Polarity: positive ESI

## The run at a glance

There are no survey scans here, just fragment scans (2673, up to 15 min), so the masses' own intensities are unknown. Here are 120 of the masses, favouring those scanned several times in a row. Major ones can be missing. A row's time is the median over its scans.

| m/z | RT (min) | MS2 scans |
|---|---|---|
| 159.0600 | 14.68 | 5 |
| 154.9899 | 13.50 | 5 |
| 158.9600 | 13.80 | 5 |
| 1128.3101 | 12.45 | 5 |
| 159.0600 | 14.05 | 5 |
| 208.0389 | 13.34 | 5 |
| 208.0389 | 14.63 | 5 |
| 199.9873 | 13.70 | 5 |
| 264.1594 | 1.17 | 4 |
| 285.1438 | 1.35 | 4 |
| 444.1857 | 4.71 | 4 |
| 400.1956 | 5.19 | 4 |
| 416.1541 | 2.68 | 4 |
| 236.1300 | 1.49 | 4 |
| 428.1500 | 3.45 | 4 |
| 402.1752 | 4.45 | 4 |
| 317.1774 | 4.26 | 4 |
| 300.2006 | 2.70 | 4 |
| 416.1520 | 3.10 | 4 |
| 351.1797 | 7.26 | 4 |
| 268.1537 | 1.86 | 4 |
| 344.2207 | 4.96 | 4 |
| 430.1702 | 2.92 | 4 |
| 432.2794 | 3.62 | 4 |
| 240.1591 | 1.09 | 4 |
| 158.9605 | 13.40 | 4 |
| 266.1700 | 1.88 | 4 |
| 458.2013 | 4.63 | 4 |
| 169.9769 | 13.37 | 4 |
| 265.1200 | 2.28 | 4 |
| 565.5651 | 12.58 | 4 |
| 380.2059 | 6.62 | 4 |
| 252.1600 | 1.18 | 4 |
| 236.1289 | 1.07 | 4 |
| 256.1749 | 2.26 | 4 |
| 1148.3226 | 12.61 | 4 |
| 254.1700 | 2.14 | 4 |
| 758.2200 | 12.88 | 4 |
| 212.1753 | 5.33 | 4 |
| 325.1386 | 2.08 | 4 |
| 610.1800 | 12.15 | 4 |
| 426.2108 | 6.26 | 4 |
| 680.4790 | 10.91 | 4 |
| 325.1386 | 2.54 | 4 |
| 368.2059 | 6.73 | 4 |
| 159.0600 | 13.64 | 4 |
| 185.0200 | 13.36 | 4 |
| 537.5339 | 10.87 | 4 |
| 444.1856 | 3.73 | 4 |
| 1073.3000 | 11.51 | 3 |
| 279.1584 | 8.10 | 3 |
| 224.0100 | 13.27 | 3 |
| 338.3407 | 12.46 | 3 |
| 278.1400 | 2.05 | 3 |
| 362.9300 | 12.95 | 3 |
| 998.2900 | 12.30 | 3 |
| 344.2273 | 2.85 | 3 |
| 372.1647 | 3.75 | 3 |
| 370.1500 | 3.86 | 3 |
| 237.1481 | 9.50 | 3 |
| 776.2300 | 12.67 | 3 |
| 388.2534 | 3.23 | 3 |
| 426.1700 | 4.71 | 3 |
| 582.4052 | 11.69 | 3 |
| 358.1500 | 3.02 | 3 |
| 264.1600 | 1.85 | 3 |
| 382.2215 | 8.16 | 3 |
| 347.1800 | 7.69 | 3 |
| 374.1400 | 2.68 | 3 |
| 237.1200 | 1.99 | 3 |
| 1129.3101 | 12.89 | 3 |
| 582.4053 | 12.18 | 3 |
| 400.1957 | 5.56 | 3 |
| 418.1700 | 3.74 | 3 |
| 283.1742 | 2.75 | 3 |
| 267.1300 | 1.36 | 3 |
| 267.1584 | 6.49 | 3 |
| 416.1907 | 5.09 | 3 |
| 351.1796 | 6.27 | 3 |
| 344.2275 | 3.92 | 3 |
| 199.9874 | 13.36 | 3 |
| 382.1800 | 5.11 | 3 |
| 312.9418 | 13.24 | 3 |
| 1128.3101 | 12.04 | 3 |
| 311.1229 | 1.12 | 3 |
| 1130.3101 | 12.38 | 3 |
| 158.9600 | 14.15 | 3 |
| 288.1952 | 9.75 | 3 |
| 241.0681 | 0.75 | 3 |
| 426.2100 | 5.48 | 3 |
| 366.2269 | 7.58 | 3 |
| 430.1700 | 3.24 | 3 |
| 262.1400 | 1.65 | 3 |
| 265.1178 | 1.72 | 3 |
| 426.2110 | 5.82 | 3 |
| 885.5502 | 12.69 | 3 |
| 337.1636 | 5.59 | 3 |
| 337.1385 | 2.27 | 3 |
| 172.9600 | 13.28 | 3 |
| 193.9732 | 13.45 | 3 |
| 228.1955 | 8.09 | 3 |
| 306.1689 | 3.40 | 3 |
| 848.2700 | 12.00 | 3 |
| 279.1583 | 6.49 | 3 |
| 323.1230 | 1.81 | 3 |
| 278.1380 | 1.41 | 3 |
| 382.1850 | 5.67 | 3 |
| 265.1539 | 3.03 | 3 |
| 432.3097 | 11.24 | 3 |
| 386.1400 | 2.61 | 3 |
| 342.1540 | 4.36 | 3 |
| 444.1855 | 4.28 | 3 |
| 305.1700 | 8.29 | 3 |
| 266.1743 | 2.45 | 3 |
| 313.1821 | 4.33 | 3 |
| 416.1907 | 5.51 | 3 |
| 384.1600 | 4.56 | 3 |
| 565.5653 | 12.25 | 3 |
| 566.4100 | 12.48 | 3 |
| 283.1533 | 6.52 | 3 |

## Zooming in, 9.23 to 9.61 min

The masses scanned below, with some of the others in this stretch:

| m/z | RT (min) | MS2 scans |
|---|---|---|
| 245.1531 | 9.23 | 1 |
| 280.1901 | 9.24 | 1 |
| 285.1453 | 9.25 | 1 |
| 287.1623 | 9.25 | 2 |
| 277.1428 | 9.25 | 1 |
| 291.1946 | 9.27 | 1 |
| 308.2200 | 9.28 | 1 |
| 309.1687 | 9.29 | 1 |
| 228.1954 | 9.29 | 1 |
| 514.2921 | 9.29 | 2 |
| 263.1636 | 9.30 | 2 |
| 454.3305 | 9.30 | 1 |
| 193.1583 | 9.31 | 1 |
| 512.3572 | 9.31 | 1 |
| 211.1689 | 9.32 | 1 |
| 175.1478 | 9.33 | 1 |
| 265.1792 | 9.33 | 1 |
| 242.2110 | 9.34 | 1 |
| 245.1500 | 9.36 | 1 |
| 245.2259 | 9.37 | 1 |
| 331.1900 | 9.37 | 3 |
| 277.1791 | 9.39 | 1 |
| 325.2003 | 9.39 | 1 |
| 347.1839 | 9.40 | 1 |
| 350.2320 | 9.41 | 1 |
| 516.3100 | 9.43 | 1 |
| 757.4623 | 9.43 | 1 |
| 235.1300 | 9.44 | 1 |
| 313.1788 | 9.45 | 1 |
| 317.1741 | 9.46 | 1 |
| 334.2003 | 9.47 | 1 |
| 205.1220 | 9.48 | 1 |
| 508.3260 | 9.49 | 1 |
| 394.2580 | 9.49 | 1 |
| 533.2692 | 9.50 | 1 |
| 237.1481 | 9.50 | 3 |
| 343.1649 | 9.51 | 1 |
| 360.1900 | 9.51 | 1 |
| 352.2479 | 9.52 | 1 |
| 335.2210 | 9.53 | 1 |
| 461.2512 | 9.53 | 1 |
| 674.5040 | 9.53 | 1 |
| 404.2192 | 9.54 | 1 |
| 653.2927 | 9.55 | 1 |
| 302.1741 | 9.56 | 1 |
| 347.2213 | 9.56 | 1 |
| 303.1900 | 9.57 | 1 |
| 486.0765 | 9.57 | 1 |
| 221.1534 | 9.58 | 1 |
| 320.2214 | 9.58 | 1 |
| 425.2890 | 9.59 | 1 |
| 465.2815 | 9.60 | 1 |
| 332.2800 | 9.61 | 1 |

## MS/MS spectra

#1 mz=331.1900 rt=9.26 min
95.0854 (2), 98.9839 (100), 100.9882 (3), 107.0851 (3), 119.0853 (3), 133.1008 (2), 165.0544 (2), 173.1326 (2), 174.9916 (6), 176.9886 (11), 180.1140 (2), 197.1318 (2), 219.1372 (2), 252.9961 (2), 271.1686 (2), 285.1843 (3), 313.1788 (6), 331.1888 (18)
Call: Composition C20H27O4+; not identified further. Some main peaks are unassigned, so the spectrum may be mixed.

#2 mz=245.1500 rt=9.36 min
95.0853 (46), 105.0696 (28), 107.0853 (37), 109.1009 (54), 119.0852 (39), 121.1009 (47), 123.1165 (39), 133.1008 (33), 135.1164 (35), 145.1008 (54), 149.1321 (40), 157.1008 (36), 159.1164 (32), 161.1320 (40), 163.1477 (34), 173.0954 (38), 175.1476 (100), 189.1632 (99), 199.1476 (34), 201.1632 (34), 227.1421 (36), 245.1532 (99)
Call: Level 4: C14H22NaO2+.
Peak formulas, by exact mass: 245.1532 precursor | 175.1476 C13H19+ (loss of CH3NaO2) | 163.1477 C12H19+ (loss of C2H3NaO2) | 161.1320 C12H17+ (loss of C2H5NaO2) | 159.1164 C12H15+ | 157.1008 C12H13+ | 149.1321 C11H17+ (loss of C3H5NaO2) | 135.1164 C10H15+ (loss of C4H7NaO2) | 123.1165 C9H15+ (loss of C5H7NaO2) | 119.0852 C9H11+ (loss of C5H11NaO2) | 109.1009 C8H13+ (loss of C6H9NaO2) | 107.0853 C8H11+ (loss of C6H11NaO2) | 105.0696 C8H9+ (loss of C6H13NaO2) | 95.0853 C7H11+ (loss of C7H11NaO2)

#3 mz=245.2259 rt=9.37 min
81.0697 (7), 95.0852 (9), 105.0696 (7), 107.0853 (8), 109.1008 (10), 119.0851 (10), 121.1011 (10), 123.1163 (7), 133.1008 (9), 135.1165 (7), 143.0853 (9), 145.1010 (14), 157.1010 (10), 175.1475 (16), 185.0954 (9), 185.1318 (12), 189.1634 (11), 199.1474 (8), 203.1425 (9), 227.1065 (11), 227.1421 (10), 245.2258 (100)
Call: Composition C18H29+; not identified further. (p = 0.96).
Peak formulas, by exact mass: 245.2258 precursor | 189.1634 C14H21+ (loss of C4H8) | 175.1475 C13H19+ (loss of C5H10) | 135.1165 C10H15+ (loss of C8H14) | 123.1163 C9H15+ (loss of C9H14) | 119.0851 C9H11+ (loss of C9H18) | 109.1008 C8H13+ (loss of C10H16) | 107.0853 C8H11+ (loss of C10H18) | 105.0696 C8H9+ (loss of C10H20) | 95.0852 C7H11+ (loss of C11H18) | 81.0697 C6H9+ (loss of C12H20)

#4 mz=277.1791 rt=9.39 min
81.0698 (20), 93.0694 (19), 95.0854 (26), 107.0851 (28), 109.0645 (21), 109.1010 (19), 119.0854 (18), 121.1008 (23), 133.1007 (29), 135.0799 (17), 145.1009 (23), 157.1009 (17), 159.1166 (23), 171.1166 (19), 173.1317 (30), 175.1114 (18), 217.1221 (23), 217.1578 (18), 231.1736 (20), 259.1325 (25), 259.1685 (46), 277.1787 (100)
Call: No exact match. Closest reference: parthenolide, C=C1C(=O)OC2C1CCC(C)=CCCC1(C)OC21 ([M+H]+ 249.1485), shifted by +28.0313 (+C2H4). So [M+H]+ of C17H24O3. Treat the relationship as a lead only.
Peak formulas, by exact mass: 277.1787 precursor | 259.1685 C17H23O2+ (loss of H2O) | 231.1736 C16H23O+ (loss of CH2O2) | 217.1578 C15H21O+ (loss of C2H4O2) | 217.1221 C14H17O2+ (loss of C3H8O) | 175.1114 C12H15O+ (loss of C5H10O2) | 173.1317 C13H17+ (loss of C4H8O3) | 171.1166 C13H15+ (loss of C4H10O3) | 159.1166 C12H15+ (loss of C5H10O3) | 157.1009 C12H13+ (loss of C5H12O3) | 119.0854 C9H11+ (loss of C8H14O3) | 109.1010 C8H13+ (loss of C9H12O3) | 109.0645 C7H9O+ (loss of C10H16O2) | 107.0851 C8H11+ (loss of C9H14O3) | 95.0854 C7H11+ (loss of C10H14O3) | 93.0694 C7H9+ (loss of C10H16O3) | 81.0698 C6H9+ (loss of C11H16O3)

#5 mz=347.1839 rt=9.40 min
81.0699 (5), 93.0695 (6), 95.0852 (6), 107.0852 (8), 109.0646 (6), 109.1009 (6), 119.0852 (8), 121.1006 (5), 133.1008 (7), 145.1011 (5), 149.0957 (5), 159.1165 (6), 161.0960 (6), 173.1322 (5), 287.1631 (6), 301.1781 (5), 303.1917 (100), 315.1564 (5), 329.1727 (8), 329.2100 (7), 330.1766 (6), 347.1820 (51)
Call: Fragments with one fitting formula: 173.1322 C13H17+, 159.1165 C12H15+, 149.0957 C10H13O+, 119.0852 C9H11+, 109.1009 C8H13+, 109.0646 C7H9O+, 107.0852 C8H11+, 95.0852 C7H11+, 93.0695 C7H9+, 81.0699 C6H9+.

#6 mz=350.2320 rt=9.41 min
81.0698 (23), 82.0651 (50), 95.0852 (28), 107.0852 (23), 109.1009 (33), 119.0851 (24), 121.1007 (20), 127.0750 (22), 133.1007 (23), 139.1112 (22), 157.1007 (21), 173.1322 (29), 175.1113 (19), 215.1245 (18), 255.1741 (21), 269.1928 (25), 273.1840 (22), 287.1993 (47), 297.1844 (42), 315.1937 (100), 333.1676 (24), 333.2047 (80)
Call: Composition C20H32NO4+; not identified further. (p = 1.00).
Peak formulas, by exact mass: 333.2047 C20H29O4+ (loss of NH3) | 315.1937 C20H27O3+ (loss of H2O + NH3) | 297.1844 C20H25O2+ (loss of 2 H2O + NH3) | 287.1993 C19H27O2+ (loss of CH5NO2) | 273.1840 C18H25O2+ (loss of C2H7NO2) | 255.1741 C18H23O+ | 175.1113 C12H15O+ (loss of C8H17NO3) | 173.1322 C13H17+ (loss of C7H15NO4) | 157.1007 C12H13+ (loss of C8H19NO4) | 139.1112 C9H15O+ | 127.0750 C7H11O2+ | 119.0851 C9H11+ | 109.1009 C8H13+ | 107.0852 C8H11+ | 95.0852 C7H11+ | 81.0698 C6H9+

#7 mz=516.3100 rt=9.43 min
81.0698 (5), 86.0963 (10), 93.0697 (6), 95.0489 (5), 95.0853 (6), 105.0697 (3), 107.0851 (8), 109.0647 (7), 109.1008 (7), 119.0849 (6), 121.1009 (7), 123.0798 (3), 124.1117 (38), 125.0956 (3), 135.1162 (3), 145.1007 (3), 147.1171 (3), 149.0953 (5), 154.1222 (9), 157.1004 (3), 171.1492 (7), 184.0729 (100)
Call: Tentatively the lipid LPC 18:4 (C26H46NO7P, [M+H]+). This scan alone may not settle the call. (p = 0.67).
Peak formulas, by exact mass: 184.0729 C5H15NO4P+ | 154.1222 C9H16NO+ | 149.0953 C10H13O+ | 124.1117 C8H14N+ | 119.0849 C9H11+ | 109.1008 C8H13+ | 109.0647 C7H9O+ | 107.0851 C8H11+ | 95.0853 C7H11+ | 95.0489 C6H7O+ | 93.0697 C7H9+ | 86.0963 C5H12N+ | 81.0698 C6H9+

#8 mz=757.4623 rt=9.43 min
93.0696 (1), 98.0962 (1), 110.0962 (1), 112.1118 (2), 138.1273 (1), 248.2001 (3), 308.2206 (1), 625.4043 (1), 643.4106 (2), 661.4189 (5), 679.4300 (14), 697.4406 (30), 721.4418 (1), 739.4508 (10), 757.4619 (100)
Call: Ion C42H65N2O10+, likely [M+H]+ of C42H64N2O10; structure open. (p = 0.74).
Peak formulas, by exact mass: 757.4619 precursor | 739.4508 C42H63N2O9+ (loss of H2O) | 697.4406 C40H61N2O8+ (loss of C2H4O2) | 679.4300 C40H59N2O7+ (loss of C2H6O3) | 661.4189 C40H57N2O6+ | 643.4106 C40H55N2O5+ | 248.2001 C16H26NO+ | 112.1118 C7H14N+ | 98.0962 C6H12N+
Possible structures for C42H64N2O10 [M+H]+ (probability): CNCCNCC1(O)C2OC(=O)C=C2C2C(CC3(O)C2(C)CCC2C3(O)CC3CC(C(C)C4CCCC4)CCC4C(O)CCC2(C=O)C34OC(C)=O)C1O (in silico), p=0.05 | CNCCNCC1(O)C2OC(=O)C=C2C2C(CC3(OC(C)=O)C2(C)CCC2C3(O)CC3CC(C(C)C4CCCC4)CCC4C(O)CCC2(C=O)C34O)C1O (in silico), p=0.03 | CNCCNCC1(O)C2OC(=O)C=C2C2C(CC3(O)C2(C)CCC2C3(O)CC3CC(C(C)C4CCCC4)CCC4C(OC(C)=O)CCC2(C=O)C34O)C1O (in silico), p=0.03 | something else, p=0.89

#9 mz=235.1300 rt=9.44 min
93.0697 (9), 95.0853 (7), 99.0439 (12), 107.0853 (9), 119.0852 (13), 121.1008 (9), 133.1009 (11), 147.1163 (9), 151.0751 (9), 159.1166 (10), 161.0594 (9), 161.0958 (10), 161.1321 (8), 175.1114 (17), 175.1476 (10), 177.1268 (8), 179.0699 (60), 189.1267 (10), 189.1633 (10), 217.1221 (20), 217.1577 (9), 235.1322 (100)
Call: Composition C14H19O3+; not identified further. (p = 0.92).
Peak formulas, by exact mass: 235.1322 precursor | 217.1221 C14H17O2+ (loss of H2O) | 189.1267 C13H17O+ (loss of CH2O2) | 179.0699 C10H11O3+ (loss of C4H8) | 177.1268 C12H17O+ (loss of C2H2O2) | 175.1114 C12H15O+ (loss of C2H4O2) | 161.1321 C12H17+ (loss of C2H2O3) | 161.0958 C11H13O+ (loss of C3H6O2) | 161.0594 C10H9O2+ (loss of C4H10O) | 159.1166 C12H15+ (loss of C2H4O3) | 151.0751 C9H11O2+ (loss of C5H8O) | 147.1163 C11H15+ (loss of C3H4O3) | 119.0852 C9H11+ (loss of C5H8O3) | 107.0853 C8H11+ (loss of C6H8O3) | 99.0439 C5H7O2+ (loss of C9H12O) | 95.0853 C7H11+ (loss of C7H8O3) | 93.0697 C7H9+ (loss of C7H10O3)

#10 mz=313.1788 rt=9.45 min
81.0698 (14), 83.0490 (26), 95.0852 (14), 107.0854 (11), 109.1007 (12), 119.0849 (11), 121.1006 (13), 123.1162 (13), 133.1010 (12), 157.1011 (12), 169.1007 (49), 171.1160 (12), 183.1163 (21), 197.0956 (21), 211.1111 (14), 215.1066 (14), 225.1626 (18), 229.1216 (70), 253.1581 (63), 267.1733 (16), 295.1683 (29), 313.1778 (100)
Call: Composition C20H25O3+; not identified further. (p = 1.00).
Peak formulas, by exact mass: 313.1778 precursor | 295.1683 C20H23O2+ (loss of H2O) | 267.1733 C19H23O+ (loss of CH2O2) | 253.1581 C18H21O+ (loss of C2H4O2) | 229.1216 C15H17O2+ (loss of C5H8O) | 225.1626 C17H21+ (loss of C3H4O3) | 215.1066 C14H15O2+ (loss of C6H10O) | 211.1111 C15H15O+ (loss of C5H10O2) | 197.0956 C14H13O+ (loss of C6H12O2) | 183.1163 C14H15+ (loss of C6H10O3) | 171.1160 C13H15+ (loss of C7H10O3) | 169.1007 C13H13+ (loss of C7H12O3) | 157.1011 C12H13+ (loss of C8H12O3) | 123.1162 C9H15+ (loss of C11H10O3) | 119.0849 C9H11+ (loss of C11H14O3) | 109.1007 C8H13+ | 107.0854 C8H11+ | 95.0852 C7H11+ | 83.0490 C5H7O+ | 81.0698 C6H9+

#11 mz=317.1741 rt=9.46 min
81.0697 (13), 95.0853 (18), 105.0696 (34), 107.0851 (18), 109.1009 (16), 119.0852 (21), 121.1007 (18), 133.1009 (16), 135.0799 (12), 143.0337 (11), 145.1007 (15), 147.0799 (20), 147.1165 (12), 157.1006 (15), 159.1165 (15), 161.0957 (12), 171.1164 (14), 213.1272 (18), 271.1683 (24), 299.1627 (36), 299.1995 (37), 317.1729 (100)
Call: Composition C19H25O4+; not identified further. (p = 1.00).
Peak formulas, by exact mass: 317.1729 precursor | 299.1627 C19H23O3+ (loss of H2O) | 271.1683 C18H23O2+ (loss of CH2O2) | 213.1272 C15H17O+ (loss of C4H8O3) | 171.1164 C13H15+ (loss of C6H10O4) | 161.0957 C11H13O+ (loss of C8H12O3) | 159.1165 C12H15+ (loss of C7H10O4) | 157.1006 C12H13+ (loss of C7H12O4) | 147.1165 C11H15+ (loss of C8H10O4) | 147.0799 C10H11O+ (loss of C9H14O3) | 143.0337 C6H7O4+ (loss of C13H18) | 135.0799 C9H11O+ (loss of C10H14O3) | 119.0852 C9H11+ (loss of C10H14O4) | 109.1009 C8H13+ | 107.0851 C8H11+ | 105.0696 C8H9+ | 95.0853 C7H11+ | 81.0697 C6H9+

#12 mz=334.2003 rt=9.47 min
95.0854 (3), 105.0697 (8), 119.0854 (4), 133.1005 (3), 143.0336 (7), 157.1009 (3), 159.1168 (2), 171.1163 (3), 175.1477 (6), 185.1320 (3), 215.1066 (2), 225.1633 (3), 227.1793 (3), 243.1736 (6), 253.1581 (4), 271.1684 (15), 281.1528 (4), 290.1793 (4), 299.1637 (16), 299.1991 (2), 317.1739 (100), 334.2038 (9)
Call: Ion C19H28NO4+, likely [M+NH4]+ of C19H24O4; structure open. (p = 0.99).
Peak formulas, by exact mass: 334.2038 precursor | 317.1739 C19H25O4+ (loss of NH3) | 299.1637 C19H23O3+ (loss of H2O + NH3) | 281.1528 C19H21O2+ (loss of 2 H2O + NH3) | 271.1684 C18H23O2+ (loss of CH5NO2) | 253.1581 C18H21O+ | 243.1736 C17H23O+ (loss of C2H5NO3) | 175.1477 C13H19+ (loss of C6H9NO4) | 143.0336 C6H7O4+ (loss of C13H21N) | 105.0697 C8H9+

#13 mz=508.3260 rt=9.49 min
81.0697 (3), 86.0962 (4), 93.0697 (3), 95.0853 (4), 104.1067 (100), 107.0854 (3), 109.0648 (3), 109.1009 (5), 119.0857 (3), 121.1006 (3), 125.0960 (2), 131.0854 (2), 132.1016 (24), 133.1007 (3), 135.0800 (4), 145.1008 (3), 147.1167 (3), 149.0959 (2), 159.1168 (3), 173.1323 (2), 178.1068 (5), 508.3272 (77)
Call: Tentatively CCC=CCC=CCC=CCC=CCC=CCC(=O)OCC(O)COC(OCC[N+](C)(C)C)C(=O)[O-] or a related isomer (C28H45NO7, [M+H]+). (p = 0.67).
Peak formulas, by exact mass: 508.3272 precursor | 178.1068 C7H16NO4+ | 132.1016 C6H14NO2+ | 109.1009 C8H13+ | 104.1067 C5H14NO+ | 95.0853 C7H11+ | 86.0962 C5H12N+

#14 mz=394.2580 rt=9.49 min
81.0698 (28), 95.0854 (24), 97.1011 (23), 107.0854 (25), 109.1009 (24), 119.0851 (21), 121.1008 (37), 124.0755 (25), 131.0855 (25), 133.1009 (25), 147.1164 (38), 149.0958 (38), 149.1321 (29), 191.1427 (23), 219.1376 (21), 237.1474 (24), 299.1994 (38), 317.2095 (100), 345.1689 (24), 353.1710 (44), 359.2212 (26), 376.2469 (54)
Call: Composition C22H36NO5+; not identified further. (p = 1.00).
Peak formulas, by exact mass: 376.2469 C22H34NO4+ (loss of H2O) | 359.2212 C22H31O4+ (loss of H2O + NH3) | 317.2095 C20H29O3+ (loss of C2H7NO2) | 299.1994 C20H27O2+ | 237.1474 C14H21O3+ (loss of C8H15NO2) | 219.1376 C14H19O2+ (loss of C8H17NO3) | 191.1427 C13H19O+ | 149.1321 C11H17+ | 149.0958 C10H13O+ | 147.1164 C11H15+ | 131.0855 C10H11+ | 124.0755 C7H10NO+ | 119.0851 C9H11+ | 109.1009 C8H13+ | 107.0854 C8H11+ | 97.1011 C7H13+ | 95.0854 C7H11+ | 81.0698 C6H9+

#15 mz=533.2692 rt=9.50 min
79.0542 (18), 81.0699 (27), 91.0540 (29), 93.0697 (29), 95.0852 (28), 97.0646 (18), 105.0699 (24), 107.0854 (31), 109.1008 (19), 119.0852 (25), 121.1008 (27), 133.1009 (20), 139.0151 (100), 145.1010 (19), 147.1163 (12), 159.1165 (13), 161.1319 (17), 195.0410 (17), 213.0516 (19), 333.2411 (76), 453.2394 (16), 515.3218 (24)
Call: Fragments with one fitting formula: 161.1319 C12H17+, 159.1165 C12H15+, 147.1163 C11H15+, 119.0852 C9H11+, 109.1008 C8H13+, 107.0854 C8H11+, 105.0699 C8H9+, 97.0646 C6H9O+, 95.0852 C7H11+, 93.0697 C7H9+, 91.0540 C7H7+, 81.0699 C6H9+, 79.0542 C6H7+.

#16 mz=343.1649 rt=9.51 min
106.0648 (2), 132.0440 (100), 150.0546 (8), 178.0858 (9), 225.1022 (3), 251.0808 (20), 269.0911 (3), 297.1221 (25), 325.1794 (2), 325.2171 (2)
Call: Tentatively CCOC(=O)Nc1ccccc1Cc1ccccc1NC(=O)OCC or a related isomer (C19H22N2O4, [M+H]+). (p = 0.52). Class: Benzene and substituted derivatives.
Peak formulas, by exact mass: 297.1221 C17H17N2O3+ (loss of C2H6O) | 178.0858 C10H12NO2+ (loss of C9H11NO2) | 150.0546 C8H8NO2+ (loss of C11H15NO2) | 132.0440 C8H6NO+
Possible structures for C19H22N2O4 [M+H]+ (probability): CCOC(=O)Nc1ccccc1Cc1ccccc1NC(=O)OCC, p=0.32 | CCOC(=O)Nc1ccc(Cc2ccc(NC(=O)OCC)cc2)cc1, p=0.26 | CCOC(=O)Nc1ccc(Cc2ccccc2NC(=O)OCC)cc1, p=0.06 | something else, p=0.36

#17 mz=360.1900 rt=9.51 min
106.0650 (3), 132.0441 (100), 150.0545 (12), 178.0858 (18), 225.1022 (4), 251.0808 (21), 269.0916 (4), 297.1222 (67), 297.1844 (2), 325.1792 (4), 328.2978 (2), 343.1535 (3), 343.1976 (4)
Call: Ion C19H26N3O4+, likely [M+NH4]+ of C19H22N2O4; structure open. (p = 0.79).
Peak formulas, by exact mass: 297.1222 C17H17N2O3+ | 225.1022 C14H13N2O+ (loss of C5H13NO3) | 178.0858 C10H12NO2+ (loss of C9H14N2O2) | 150.0545 C8H8NO2+ | 132.0441 C8H6NO+
Possible structures for C19H22N2O4 [M+NH4]+ (probability): CCOC(=O)Nc1ccccc1Cc1ccccc1NC(=O)OCC, p=0.44 | CCOC(=O)Nc1ccc(Cc2ccc(NC(=O)OCC)cc2)cc1, p=0.20 | something else, p=0.36

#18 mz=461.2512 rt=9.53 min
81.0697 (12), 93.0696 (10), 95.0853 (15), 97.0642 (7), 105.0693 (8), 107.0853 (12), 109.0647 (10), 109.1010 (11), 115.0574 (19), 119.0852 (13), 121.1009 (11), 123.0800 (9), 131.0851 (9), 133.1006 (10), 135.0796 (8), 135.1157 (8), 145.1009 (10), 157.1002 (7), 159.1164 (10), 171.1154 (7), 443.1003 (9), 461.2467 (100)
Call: Fragments with one fitting formula: 159.1164 C12H15+, 157.1002 C12H13+, 131.0851 C10H11+, 123.0800 C8H11O+, 119.0852 C9H11+, 109.1010 C8H13+, 109.0647 C7H9O+, 107.0853 C8H11+, 105.0693 C8H9+, 95.0853 C7H11+, 93.0696 C7H9+, 81.0697 C6H9+.

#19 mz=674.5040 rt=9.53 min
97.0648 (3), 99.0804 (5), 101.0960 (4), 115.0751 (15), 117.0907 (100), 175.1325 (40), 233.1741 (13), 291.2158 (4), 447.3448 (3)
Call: Likely PPG (11), CC(O)COC(C)COC(C)COC(C)COC(C)COC(C)COC(C)COC(C)COC(C)COC(C)COC(C)CO (C33H68O12, [M+NH4]+). (p = 0.71). Class: Organooxygen compounds.
Peak formulas, by exact mass: 291.2158 C15H31O5+ | 233.1741 C12H25O4+ | 175.1325 C9H19O3+ | 117.0907 C6H13O2+ | 115.0751 C6H11O2+ | 99.0804 C6H11O+
Possible structures for C33H68O12 [M+NH4]+ (probability): PPG (11), CC(O)COC(C)COC(C)COC(C)COC(C)COC(C)COC(C)COC(C)COC(C)COC(C)COC(C)CO, p=0.71 | something else, p=0.29

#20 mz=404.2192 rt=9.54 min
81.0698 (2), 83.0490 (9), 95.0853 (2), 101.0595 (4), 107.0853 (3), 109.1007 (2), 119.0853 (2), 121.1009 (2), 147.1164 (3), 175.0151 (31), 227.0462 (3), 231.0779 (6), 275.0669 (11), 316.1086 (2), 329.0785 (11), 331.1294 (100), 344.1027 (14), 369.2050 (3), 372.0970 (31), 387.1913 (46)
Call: Reads as metal adduct ion. (p = 0.57)

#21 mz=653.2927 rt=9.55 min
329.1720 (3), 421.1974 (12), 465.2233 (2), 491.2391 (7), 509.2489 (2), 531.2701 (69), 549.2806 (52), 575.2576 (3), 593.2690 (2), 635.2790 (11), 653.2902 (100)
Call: Ion C34H46NaO11+, likely [M+Na]+ of C34H46O11; structure open. (p = 0.94).
Peak formulas, by exact mass: 653.2902 precursor | 635.2790 C34H44NaO10+ (loss of H2O) | 549.2806 C31H42NaO7+ (loss of C3H4O4) | 531.2701 C31H40NaO6+ (loss of C3H6O5) | 491.2391 C28H36NaO6+ (loss of C6H10O5) | 421.1974 C24H30NaO5+

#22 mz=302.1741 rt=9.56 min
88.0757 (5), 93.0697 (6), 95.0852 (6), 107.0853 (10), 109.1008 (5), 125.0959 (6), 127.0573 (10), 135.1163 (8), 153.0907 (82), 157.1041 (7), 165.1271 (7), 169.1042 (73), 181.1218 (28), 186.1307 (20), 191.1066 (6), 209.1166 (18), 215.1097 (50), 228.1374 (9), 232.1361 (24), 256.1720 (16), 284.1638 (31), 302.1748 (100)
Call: Composition C18H24NO3+; not identified further. This scan alone may not settle the call.

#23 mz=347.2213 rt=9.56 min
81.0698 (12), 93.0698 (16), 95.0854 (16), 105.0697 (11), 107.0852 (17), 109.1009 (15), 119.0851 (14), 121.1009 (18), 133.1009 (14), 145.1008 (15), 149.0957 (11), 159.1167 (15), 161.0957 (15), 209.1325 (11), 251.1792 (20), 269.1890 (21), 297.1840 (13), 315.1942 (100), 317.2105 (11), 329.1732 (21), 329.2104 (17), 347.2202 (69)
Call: Composition C21H31O4+; not identified further. (p = 1.00).
Peak formulas, by exact mass: 347.2202 precursor | 329.2104 C21H29O3+ (loss of H2O) | 317.2105 C20H29O3+ (loss of CH2O) | 315.1942 C20H27O3+ (loss of CH4O) | 297.1840 C20H25O2+ | 269.1890 C19H25O+ (loss of C2H6O3) | 251.1792 C19H23+ | 161.0957 C11H13O+ (loss of C10H18O3) | 159.1167 C12H15+ (loss of C9H16O4) | 149.0957 C10H13O+ (loss of C11H18O3) | 119.0851 C9H11+ | 109.1009 C8H13+ | 107.0852 C8H11+ | 105.0697 C8H9+ | 95.0854 C7H11+ | 93.0698 C7H9+ | 81.0698 C6H9+

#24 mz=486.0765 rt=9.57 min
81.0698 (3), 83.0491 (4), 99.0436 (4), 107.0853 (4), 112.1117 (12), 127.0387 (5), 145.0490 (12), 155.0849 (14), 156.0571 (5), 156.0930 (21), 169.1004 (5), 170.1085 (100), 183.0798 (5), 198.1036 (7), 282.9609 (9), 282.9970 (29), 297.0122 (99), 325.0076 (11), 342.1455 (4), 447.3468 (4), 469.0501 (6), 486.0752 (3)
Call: Losses from the precursor: C8H13NO5 to 282.9970. Fragments with one fitting formula: 155.0849 C12H11+, 127.0387 C6H7O3+, 112.1117 C7H14N+.

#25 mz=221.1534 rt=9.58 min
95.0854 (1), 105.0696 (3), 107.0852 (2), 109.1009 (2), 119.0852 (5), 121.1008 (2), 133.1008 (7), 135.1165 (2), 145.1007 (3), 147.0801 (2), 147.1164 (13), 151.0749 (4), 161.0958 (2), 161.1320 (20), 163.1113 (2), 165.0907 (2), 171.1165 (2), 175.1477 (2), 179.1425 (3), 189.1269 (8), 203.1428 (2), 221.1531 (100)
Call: Composition C14H21O2+; not identified further. (p = 1.00).
Peak formulas, by exact mass: 221.1531 precursor | 203.1428 C14H19O+ (loss of H2O) | 189.1269 C13H17O+ (loss of CH4O) | 179.1425 C12H19O+ (loss of C2H2O) | 175.1477 C13H19+ (loss of CH2O2) | 171.1165 C13H15+ | 165.0907 C10H13O2+ (loss of C4H8) | 163.1113 C11H15O+ (loss of C3H6O) | 161.1320 C12H17+ (loss of C2H4O2) | 161.0958 C11H13O+ (loss of C3H8O) | 151.0749 C9H11O2+ (loss of C5H10) | 147.1164 C11H15+ (loss of C3H6O2) | 147.0801 C10H11O+ (loss of C4H10O) | 135.1165 C10H15+ (loss of C4H6O2) | 119.0852 C9H11+ (loss of C5H10O2) | 109.1009 C8H13+ (loss of C6H8O2) | 107.0852 C8H11+ (loss of C6H10O2) | 105.0696 C8H9+ (loss of C6H12O2) | 95.0854 C7H11+ (loss of C7H10O2)

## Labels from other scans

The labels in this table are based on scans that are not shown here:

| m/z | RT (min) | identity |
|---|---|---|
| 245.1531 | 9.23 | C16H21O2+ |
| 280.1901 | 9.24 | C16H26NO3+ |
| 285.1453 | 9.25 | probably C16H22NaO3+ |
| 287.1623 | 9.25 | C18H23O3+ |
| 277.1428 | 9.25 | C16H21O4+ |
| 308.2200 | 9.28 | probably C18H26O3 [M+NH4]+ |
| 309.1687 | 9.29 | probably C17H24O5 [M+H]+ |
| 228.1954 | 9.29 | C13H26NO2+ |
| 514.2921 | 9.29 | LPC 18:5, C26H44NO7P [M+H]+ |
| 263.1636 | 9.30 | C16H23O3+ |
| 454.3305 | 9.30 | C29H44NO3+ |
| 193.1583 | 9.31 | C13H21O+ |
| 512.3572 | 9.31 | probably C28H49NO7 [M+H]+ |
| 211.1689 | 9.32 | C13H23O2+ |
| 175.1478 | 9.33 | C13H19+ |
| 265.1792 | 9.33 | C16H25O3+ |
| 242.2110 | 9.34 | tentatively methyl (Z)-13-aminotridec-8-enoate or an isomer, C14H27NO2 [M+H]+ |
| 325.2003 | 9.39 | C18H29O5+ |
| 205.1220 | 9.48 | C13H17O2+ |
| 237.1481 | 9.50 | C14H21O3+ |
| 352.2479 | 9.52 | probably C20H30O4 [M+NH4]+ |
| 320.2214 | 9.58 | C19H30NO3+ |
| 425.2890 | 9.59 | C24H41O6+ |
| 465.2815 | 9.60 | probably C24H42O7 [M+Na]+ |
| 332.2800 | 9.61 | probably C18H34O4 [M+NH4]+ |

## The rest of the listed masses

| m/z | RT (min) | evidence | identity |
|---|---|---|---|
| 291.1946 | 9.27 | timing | probably [M+H]+ of the molecule that gives 308.2200 (C18H26O3) |
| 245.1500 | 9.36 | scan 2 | C14H22NaO2+ |
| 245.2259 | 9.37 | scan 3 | C18H29+ |
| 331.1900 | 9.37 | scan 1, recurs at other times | probably C20H27O4+ (the spectrum may be mixed) (perhaps background, or a peak's tail) |
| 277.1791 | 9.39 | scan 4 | probably C17H24O3 [M+H]+ |
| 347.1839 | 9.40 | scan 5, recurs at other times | unknown (perhaps background, or a peak's tail) |
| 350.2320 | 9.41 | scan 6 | C20H32NO4+, in a PEG-type series, so probably a contaminant |
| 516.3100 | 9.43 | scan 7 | tentatively LPC 18:4, C26H46NO7P [M+H]+ |
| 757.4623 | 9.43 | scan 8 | probably C42H64N2O10 [M+H]+ |
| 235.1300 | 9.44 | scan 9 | C14H19O3+ |
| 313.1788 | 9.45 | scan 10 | C20H25O3+ |
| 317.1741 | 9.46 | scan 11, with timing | probably [M+H]+ of the molecule that gives 334.2003 (C19H24O4) |
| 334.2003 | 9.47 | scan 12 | probably C19H24O4 [M+NH4]+ |
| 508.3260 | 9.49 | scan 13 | tentatively CCC=CCC=CCC=CCC=CCC=CCC(=O)OCC(O)COC(OCC[N+](C)(C)C)C(=O)[O-] or an isomer, C28H45NO7 [M+H]+ |
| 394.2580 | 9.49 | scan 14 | C22H36NO5+, in a PEG-type series, so probably a contaminant |
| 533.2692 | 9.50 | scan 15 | unknown |
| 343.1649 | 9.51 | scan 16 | tentatively CCOC(=O)Nc1ccccc1Cc1ccccc1NC(=O)OCC or an isomer, C19H22N2O4 [M+H]+, usually a lab contaminant |
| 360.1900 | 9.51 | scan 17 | probably C19H22N2O4 [M+NH4]+ |
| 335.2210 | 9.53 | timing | probably [M+H]+ of the molecule that gives 352.2479 (C20H30O4) |
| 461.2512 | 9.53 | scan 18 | unknown |
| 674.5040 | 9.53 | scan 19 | likely PPG (11), C33H68O12 [M+NH4]+, usually a lab contaminant |
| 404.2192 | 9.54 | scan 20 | probably a metal adduct ion |
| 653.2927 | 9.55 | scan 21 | probably C34H46O11 [M+Na]+ |
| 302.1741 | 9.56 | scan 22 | probably C18H24NO3+ |
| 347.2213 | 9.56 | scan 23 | C21H31O4+ |
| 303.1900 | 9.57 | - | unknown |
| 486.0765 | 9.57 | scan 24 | unknown |
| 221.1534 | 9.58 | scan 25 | C14H21O2+ |

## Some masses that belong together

- At 9.28 min, 2 masses probably come from one molecule, C18H26O3: 308.2200 [M+NH4]+ and 291.1946 [M+H]+.
- At 9.47 min, 2 masses probably come from one molecule, C19H24O4: 334.2003 [M+NH4]+ and 317.1741 [M+H]+.
- At 9.52 min, 2 masses probably come from one molecule, C20H30O4: 352.2479 [M+NH4]+ and 335.2210 [M+H]+.